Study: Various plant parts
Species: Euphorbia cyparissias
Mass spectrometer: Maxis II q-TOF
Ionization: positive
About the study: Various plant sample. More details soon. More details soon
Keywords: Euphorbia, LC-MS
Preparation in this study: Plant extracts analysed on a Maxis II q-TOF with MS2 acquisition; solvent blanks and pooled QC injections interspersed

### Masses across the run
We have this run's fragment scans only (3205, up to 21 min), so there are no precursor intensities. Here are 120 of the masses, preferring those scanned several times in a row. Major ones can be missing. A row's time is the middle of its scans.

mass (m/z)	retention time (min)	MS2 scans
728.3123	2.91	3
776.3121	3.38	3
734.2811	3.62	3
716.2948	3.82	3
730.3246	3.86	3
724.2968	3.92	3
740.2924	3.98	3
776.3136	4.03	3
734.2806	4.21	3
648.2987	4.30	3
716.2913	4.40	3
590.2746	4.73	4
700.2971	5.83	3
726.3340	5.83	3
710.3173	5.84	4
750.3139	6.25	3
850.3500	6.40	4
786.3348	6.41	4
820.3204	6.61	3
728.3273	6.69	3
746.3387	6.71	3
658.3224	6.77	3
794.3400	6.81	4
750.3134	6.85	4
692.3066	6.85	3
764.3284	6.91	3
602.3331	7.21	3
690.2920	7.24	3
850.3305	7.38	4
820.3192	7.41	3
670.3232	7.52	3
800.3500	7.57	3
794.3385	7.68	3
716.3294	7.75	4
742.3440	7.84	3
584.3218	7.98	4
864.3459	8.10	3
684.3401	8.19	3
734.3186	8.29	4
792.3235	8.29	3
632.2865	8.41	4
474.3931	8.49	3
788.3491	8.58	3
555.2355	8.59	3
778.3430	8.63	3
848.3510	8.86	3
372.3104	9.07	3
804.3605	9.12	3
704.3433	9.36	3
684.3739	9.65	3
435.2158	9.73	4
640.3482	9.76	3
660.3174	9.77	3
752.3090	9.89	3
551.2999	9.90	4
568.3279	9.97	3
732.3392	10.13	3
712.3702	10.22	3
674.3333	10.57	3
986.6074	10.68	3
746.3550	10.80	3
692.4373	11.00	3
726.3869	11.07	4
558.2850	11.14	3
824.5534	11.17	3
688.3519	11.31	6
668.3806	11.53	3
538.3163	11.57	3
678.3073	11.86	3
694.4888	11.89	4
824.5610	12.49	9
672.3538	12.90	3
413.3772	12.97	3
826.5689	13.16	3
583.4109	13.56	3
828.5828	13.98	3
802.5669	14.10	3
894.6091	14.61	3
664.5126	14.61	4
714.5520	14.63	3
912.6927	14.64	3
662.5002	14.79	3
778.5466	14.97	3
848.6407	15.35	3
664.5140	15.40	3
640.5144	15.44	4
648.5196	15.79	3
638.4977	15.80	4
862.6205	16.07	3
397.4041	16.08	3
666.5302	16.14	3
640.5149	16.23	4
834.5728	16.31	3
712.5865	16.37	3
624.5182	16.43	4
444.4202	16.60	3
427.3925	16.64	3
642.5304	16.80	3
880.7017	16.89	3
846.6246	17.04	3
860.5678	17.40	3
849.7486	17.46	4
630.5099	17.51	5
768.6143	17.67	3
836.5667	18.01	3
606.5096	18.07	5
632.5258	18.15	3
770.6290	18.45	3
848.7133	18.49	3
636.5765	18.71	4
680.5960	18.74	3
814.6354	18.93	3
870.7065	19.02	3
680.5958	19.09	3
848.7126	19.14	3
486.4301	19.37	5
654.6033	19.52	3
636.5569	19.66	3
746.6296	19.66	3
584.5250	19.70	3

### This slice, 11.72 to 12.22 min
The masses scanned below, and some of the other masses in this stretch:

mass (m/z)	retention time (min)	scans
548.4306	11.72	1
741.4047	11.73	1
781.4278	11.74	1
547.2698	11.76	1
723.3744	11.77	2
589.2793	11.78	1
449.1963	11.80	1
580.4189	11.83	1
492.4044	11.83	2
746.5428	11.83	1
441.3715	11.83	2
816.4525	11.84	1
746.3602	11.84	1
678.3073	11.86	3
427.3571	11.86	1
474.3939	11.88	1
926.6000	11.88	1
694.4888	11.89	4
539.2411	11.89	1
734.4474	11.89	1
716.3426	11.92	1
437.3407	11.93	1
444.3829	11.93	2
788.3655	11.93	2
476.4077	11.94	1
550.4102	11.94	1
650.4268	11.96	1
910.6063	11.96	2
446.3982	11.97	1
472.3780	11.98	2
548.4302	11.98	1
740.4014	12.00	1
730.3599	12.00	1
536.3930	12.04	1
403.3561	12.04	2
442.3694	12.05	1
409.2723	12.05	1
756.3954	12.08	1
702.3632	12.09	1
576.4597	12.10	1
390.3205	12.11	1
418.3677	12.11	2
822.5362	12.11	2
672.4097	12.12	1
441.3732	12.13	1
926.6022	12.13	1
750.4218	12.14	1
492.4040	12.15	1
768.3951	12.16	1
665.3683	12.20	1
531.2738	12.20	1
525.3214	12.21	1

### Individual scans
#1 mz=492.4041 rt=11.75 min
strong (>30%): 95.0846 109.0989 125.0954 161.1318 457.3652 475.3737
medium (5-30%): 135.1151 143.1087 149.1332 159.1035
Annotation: Best ion formula, uncertain: C30H54NO4+. Confidence 0.66.
Annotated peaks: 95.0846 = C7H11+ | 125.0954 = C8H13O+ | 149.1332 = C11H17+ | 159.1035 = C11H13N+• | 161.1318 = C12H17+ | 457.3652 = C30H49O3+ (H2O + NH3 lost)

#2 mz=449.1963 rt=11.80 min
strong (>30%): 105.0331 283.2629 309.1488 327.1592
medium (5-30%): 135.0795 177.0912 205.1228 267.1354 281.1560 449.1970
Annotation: Best ion formula, uncertain: C27H29O6+. Confidence 0.88.
Annotated peaks: 105.0331 = C7H5O+ | 135.0795 = C9H11O+ | 177.0912 = C11H13O2+ | 205.1228 = C13H17O2+ | 309.1488 = C20H21O3+ (C7H8O3 lost) | 327.1592 = C20H23O4+ (C7H6O2 lost) | 449.1970 = precursor
Candidates for C27H30O7 [M+H-H2O]+, with the chance of each: C=C1C(=O)C23C(OC(=O)c4ccccc4)C1CCC2C12COC3(O)C(O)C1C(C)(C)CCC2=O, p=0.19 | C=C1C(=O)C23C(=O)OC4CCC(C)(C)C5C(O)OCC45C2CCC1C3OC(=O)c1ccccc1, p=0.07 | other, p=0.74

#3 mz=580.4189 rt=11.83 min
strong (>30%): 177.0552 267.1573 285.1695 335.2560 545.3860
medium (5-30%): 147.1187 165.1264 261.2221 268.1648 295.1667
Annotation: Best ion formula, uncertain: C33H58NO7+. Confidence 0.72.
Annotated peaks: 165.1264 = C11H17O+ | 177.0552 = C10H9O3+ | 261.2221 = C18H29O+ | 267.1573 = C15H23O4+ | 268.1648 = C15H24O4+• | 285.1695 = C15H25O5+ | 335.2560 = C21H35O3+ | 545.3860 = C33H53O6+ (H2O + NH3 lost)

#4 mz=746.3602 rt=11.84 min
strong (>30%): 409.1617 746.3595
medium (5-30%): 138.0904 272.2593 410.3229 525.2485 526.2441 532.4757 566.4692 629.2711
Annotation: No confident match or formula.

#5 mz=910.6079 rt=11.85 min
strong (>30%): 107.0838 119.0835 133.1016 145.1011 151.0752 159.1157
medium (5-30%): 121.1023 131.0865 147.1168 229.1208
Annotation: Low-mass fragments fit 147.1168 C11H15+, 145.1011 C11H13+, 133.1016 C10H13+, 131.0865 C10H11+, 121.1023 C9H13+.

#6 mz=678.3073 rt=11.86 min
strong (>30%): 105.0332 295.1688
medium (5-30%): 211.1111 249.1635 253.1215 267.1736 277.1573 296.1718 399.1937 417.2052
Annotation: Formula candidates: C41H44NO8+, score 0.10.

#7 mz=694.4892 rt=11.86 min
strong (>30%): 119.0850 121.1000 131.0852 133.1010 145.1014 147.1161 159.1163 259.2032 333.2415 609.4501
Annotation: Low-mass fragments fit 145.1014 C11H13+, 133.1010 C10H13+, 131.0852 C10H11+.

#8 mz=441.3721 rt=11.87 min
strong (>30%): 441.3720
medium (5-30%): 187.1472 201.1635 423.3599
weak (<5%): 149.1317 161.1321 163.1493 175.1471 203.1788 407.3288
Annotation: The ion is C30H49O2+. Confidence 1.00.
Annotated peaks: 149.1317 = C11H17+ | 161.1321 = C12H17+ | 163.1493 = C12H19+ | 175.1471 = C13H19+ | 187.1472 = C14H19+ | 201.1635 = C15H21+ | 203.1788 = C15H23+ | 407.3288 = C29H43O+ | 423.3599 = C30H47O+ (H2O lost) | 441.3720 = precursor

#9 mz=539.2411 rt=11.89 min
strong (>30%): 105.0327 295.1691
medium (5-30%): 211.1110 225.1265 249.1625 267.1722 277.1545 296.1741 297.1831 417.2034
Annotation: Best ion formula, uncertain: C34H35O6+. Confidence 0.58.
Annotated peaks: 105.0327 = C7H5O+ | 211.1110 = C15H15O+ | 225.1265 = C16H17O+ | 249.1625 = C19H21+ | 267.1722 = C19H23O+ | 295.1691 = C20H23O2+ | 297.1831 = C20H25O2+ | 417.2034 = C27H29O4+ (C7H6O2 lost)

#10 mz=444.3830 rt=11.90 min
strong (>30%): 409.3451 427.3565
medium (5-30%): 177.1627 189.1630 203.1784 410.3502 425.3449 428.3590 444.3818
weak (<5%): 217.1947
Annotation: The ion is C29H50NO2+. Confidence 0.99.
Annotated peaks: 177.1627 = C13H21+ | 189.1630 = C14H21+ | 203.1784 = C15H23+ | 409.3451 = C29H45O+ (H2O + NH3 lost) | 427.3565 = C29H47O2+ (NH3 lost) | 444.3818 = precursor

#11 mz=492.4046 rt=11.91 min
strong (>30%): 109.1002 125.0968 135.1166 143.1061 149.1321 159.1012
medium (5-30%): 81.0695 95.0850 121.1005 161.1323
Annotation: C30H54NO4+; most likely C30H50O4 as [M+NH4]+. No structure assigned. Confidence 0.88.
Annotated peaks: 81.0695 = C6H9+ | 95.0850 = C7H11+ | 109.1002 = C8H13+ | 121.1005 = C9H13+ | 125.0968 = C8H13O+ | 135.1166 = C10H15+ | 143.1061 = C8H15O2+ | 149.1321 = C11H17+ | 159.1012 = C8H15O3+ | 161.1323 = C12H17+

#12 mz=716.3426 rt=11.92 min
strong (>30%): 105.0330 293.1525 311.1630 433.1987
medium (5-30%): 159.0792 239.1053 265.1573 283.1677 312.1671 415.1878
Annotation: Formula candidates: C41H50NO10+, score 0.23.

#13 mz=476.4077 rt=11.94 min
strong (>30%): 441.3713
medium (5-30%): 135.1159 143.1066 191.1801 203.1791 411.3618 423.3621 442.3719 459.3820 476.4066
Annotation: The ion is C30H54NO3+. Confidence 1.00.
Annotated peaks: 135.1159 = C10H15+ | 143.1066 = C8H15O2+ | 191.1801 = C14H23+ | 203.1791 = C15H23+ | 411.3618 = C29H47O+ | 423.3621 = C30H47O+ (2 H2O + NH3 lost) | 441.3713 = C30H49O2+ (H2O + NH3 lost) | 459.3820 = C30H51O3+ (NH3 lost) | 476.4066 = precursor

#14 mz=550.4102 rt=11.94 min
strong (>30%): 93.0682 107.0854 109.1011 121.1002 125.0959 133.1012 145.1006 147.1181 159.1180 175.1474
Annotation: The ion is C32H56NO6+. Confidence 0.99.
Annotated peaks: 107.0854 = C8H11+ | 109.1011 = C8H13+ | 121.1002 = C9H13+ | 125.0959 = C8H13O+ | 133.1012 = C10H13+ | 145.1006 = C11H13+ | 147.1181 = C11H15+ | 159.1180 = C12H15+ | 175.1474 = C13H19+

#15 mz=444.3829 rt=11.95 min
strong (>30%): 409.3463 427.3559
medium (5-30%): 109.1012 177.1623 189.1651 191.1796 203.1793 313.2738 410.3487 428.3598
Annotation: C29H50NO2+; most likely C29H46O2 as [M+NH4]+. No structure assigned. Confidence 0.95.
Annotated peaks: 109.1012 = C8H13+ | 189.1651 = C14H21+ | 191.1796 = C14H23+ | 203.1793 = C15H23+ | 409.3463 = C29H45O+ (H2O + NH3 lost) | 427.3559 = C29H47O2+ (NH3 lost)

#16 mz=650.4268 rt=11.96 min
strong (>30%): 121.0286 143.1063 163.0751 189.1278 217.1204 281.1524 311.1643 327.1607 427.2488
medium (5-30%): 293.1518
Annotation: Not annotated.

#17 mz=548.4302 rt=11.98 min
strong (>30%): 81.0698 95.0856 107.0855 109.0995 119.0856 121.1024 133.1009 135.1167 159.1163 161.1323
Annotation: The ion is C33H58NO5+. Confidence 1.00. Class: Prenol lipids.
Annotated peaks: 81.0698 = C6H9+ | 95.0856 = C7H11+ | 107.0855 = C8H11+ | 119.0856 = C9H11+ | 121.1024 = C9H13+ | 133.1009 = C10H13+ | 135.1167 = C10H15+ | 159.1163 = C12H15+ | 161.1323 = C12H17+

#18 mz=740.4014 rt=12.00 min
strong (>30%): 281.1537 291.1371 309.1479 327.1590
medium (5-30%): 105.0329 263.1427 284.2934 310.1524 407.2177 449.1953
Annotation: C41H58NO11+; most likely C41H54O11 as [M+NH4]+. No structure assigned. Confidence 0.95.
Annotated peaks: 105.0329 = C7H5O+ | 263.1427 = C19H19O+ | 281.1537 = C19H21O2+ | 284.2934 = C18H38NO+ | 291.1371 = C20H19O2+ | 309.1479 = C20H21O3+ | 327.1590 = C20H23O4+ | 449.1953 = C27H29O6+

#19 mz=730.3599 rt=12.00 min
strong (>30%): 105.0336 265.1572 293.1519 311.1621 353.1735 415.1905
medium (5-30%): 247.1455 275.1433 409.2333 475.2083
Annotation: Best ion formula, uncertain: C42H52NO10+. Confidence 0.51.
Annotated peaks: 105.0336 = C7H5O+ | 265.1572 = C19H21O+ | 275.1433 = C20H19O+ | 293.1519 = C20H21O2+ | 311.1621 = C20H23O3+ | 353.1735 = C22H25O4+ | 415.1905 = C27H27O4+ | 475.2083 = C29H31O6+

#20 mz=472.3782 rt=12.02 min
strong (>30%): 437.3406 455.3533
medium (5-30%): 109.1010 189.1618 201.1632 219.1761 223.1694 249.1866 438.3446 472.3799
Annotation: C30H50NO3+; most likely C30H46O3 as [M+NH4]+. No structure assigned. Confidence 0.97.
Annotated peaks: 109.1010 = C8H13+ | 201.1632 = C15H21+ | 219.1761 = C15H23O+ | 223.1694 = C14H23O2+ | 249.1866 = C16H25O2+ | 437.3406 = C30H45O2+ (H2O + NH3 lost) | 455.3533 = C30H47O3+ (NH3 lost) | 472.3799 = precursor

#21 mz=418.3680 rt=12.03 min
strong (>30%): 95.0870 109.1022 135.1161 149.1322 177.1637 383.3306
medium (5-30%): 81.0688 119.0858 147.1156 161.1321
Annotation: C27H48NO2+; most likely C27H44O2 as [M+NH4]+. No structure assigned. Confidence 0.78.
Annotated peaks: 81.0688 = C6H9+ | 109.1022 = C8H13+ | 119.0858 = C9H11+ | 135.1161 = C10H15+ | 147.1156 = C11H15+ | 149.1322 = C11H17+ | 161.1321 = C12H17+ | 177.1637 = C13H21+ | 383.3306 = C27H43O+ (H2O + NH3 lost)

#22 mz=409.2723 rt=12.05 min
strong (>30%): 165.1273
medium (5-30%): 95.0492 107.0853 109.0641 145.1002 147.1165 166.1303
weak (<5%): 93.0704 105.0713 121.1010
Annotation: Best ion formula, uncertain: C27H37O3+. Confidence 0.78.
Annotated peaks: 93.0704 = C7H9+ | 95.0492 = C6H7O+ | 107.0853 = C8H11+ | 109.0641 = C7H9O+ | 121.1010 = C9H13+ | 145.1002 = C11H13+ | 147.1165 = C11H15+ | 165.1273 = C11H17O+

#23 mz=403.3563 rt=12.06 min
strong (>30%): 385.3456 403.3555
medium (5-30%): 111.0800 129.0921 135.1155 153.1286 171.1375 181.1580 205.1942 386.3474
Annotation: The ion is C27H47O2+. Confidence 1.00.
Annotated peaks: 111.0800 = C7H11O+ | 129.0921 = C7H13O2+ | 153.1286 = C10H17O+ | 171.1375 = C10H19O2+ | 181.1580 = C12H21O+ | 205.1942 = C15H25+ (C12H22O2 lost) | 385.3456 = C27H45O+ (H2O lost) | 403.3555 = precursor

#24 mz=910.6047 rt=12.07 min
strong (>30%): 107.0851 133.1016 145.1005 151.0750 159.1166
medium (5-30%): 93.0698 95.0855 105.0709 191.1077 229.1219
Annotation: Low-mass fragments fit 159.1166 C12H15+, 133.1016 C10H13+, 107.0851 C8H11+, 105.0709 C8H9+, 95.0855 C7H11+, 93.0698 C7H9+.

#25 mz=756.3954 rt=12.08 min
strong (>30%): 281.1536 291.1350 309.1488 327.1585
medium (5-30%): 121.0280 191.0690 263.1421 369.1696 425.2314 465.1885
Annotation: Best ion formula, uncertain: C41H58NO12+. Confidence 0.60. Class: Prenol lipids.
Annotated peaks: 121.0280 = C7H5O2+ | 191.0690 = C11H11O3+ | 263.1421 = C19H19O+ | 281.1536 = C19H21O2+ | 309.1488 = C20H21O3+ | 327.1585 = C20H23O4+ | 369.1696 = C22H25O5+ | 425.2314 = C26H33O5+ | 465.1885 = C27H29O7+

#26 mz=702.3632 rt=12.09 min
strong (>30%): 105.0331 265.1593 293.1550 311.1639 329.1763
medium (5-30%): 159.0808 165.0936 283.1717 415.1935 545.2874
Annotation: Best ion formula, uncertain: C39H53NNaO9+. Another ion of the same compound would help confirm this. Confidence 0.62.
Annotated peaks: 105.0331 = C7H5O+ | 159.0808 = C11H11O+ | 265.1593 = C19H21O+ | 293.1550 = C20H21O2+ | 329.1763 = C20H25O4+

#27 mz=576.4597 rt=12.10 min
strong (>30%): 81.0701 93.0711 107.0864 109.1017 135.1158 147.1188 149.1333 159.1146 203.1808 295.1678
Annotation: Low-mass fragments fit 149.1333 C11H17+, 109.1017 C8H13+, 107.0864 C8H11+, 93.0711 C7H9+, 81.0701 C6H9+.

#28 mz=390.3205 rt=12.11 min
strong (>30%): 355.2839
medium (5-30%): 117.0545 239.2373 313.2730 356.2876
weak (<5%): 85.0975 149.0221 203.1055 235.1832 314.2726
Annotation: Best ion formula, uncertain: C21H44NO5+.
Annotated peaks: 117.0545 = C5H9O3+ | 239.2373 = C16H31O+ (C5H13NO4 lost) | 313.2730 = C19H37O3+ (C2H7NO2 lost) | 355.2839 = C21H39O4+ (H2O + NH3 lost)

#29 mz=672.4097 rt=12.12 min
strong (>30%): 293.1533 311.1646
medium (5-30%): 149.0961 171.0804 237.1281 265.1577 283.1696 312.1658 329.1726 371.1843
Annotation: Formula candidates: C38H58NO9+, score 0.16.

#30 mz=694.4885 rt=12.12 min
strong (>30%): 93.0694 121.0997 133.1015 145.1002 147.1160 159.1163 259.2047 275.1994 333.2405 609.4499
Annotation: Low-mass fragments fit 133.1015 C10H13+.

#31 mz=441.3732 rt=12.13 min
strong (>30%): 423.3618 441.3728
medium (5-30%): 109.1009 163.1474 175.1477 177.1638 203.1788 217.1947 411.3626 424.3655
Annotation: The ion is C30H49O2+. Confidence 1.00.
Annotated peaks: 109.1009 = C8H13+ | 163.1474 = C12H19+ | 175.1477 = C13H19+ | 177.1638 = C13H21+ | 203.1788 = C15H23+ | 217.1947 = C16H25+ | 411.3626 = C29H47O+ (CH2O lost) | 423.3618 = C30H47O+ (H2O lost) | 441.3728 = precursor

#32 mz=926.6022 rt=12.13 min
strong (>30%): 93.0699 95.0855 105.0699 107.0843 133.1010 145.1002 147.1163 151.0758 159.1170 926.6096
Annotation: Low-mass fragments fit 159.1170 C12H15+, 133.1010 C10H13+, 105.0699 C8H9+, 95.0855 C7H11+, 93.0699 C7H9+.

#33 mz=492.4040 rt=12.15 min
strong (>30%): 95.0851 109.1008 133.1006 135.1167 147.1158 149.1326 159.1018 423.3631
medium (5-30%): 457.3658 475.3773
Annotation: Best ion formula, uncertain: C30H54NO4+. Confidence 0.85.
Annotated peaks: 95.0851 = C7H11+ | 109.1008 = C8H13+ | 133.1006 = C10H13+ | 135.1167 = C10H15+ | 147.1158 = C11H15+ | 149.1326 = C11H17+ | 159.1018 = C8H15O3+ | 457.3658 = C30H49O3+ (H2O + NH3 lost) | 475.3773 = C30H51O4+ (NH3 lost)

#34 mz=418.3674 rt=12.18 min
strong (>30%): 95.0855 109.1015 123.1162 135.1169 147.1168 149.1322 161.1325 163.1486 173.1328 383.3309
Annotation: The ion is C27H48NO2+. Confidence 1.00.
Annotated peaks: 95.0855 = C7H11+ | 109.1015 = C8H13+ | 123.1162 = C9H15+ | 135.1169 = C10H15+ | 147.1168 = C11H15+ | 149.1322 = C11H17+ | 161.1325 = C12H17+ | 163.1486 = C12H19+ | 173.1328 = C13H17+ | 383.3309 = C27H43O+ (H2O + NH3 lost)

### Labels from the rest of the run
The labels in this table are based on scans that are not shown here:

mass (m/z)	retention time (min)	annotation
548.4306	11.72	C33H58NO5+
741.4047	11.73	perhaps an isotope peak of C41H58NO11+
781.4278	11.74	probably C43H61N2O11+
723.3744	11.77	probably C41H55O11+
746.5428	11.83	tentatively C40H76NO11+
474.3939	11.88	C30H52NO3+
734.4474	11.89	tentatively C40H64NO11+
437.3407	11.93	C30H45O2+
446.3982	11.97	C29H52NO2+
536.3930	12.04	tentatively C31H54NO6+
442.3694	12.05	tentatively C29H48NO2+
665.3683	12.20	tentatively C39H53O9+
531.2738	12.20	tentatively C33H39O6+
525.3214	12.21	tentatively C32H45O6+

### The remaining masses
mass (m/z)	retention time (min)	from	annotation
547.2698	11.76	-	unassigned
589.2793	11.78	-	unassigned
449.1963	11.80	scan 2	tentatively C27H29O6+
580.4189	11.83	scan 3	tentatively C33H58NO7+
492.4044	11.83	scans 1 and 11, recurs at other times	probably C30H50O4 [M+NH4]+ (perhaps background, or a peak's tail)
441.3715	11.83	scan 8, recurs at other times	C30H49O2+ (perhaps background, or a peak's tail)
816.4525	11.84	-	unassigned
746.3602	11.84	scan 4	unassigned
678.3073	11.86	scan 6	unassigned
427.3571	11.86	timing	probably [M+H]+ of the molecule that gives 444.3829 (C29H46O2)
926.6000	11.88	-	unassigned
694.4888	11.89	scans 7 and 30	unassigned
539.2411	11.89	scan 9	tentatively C34H35O6+
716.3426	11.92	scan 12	unassigned
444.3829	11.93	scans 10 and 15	probably C29H46O2 [M+NH4]+
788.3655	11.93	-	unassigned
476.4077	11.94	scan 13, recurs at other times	C30H54NO3+ (perhaps background, or a peak's tail)
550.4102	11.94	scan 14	C32H56NO6+
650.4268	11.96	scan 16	unassigned
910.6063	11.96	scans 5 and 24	unassigned
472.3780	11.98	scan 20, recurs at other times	probably C30H46O3 [M+NH4]+ (perhaps background, or a peak's tail)
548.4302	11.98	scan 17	C33H58NO5+
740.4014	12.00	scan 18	probably C41H54O11 [M+NH4]+
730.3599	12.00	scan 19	tentatively C42H52NO10+
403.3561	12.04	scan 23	C27H47O2+
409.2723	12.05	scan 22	tentatively C27H37O3+
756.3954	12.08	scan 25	tentatively C41H58NO12+
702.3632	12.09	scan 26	tentatively C39H53NNaO9+
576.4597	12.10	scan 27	unassigned
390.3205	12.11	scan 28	tentatively C21H44NO5+
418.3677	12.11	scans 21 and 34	probably C27H44O2 [M+NH4]+
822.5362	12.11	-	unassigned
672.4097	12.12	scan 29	unassigned
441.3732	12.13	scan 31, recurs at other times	C30H49O2+ (perhaps background, or a peak's tail)
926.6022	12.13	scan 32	unassigned
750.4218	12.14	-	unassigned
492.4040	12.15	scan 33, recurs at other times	tentatively C30H54NO4+ (perhaps background, or a peak's tail)
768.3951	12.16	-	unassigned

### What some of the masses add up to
- At 11.93 min, 2 masses probably come from one molecule, C29H46O2: 444.3829 [M+NH4]+ and 427.3571 [M+H]+.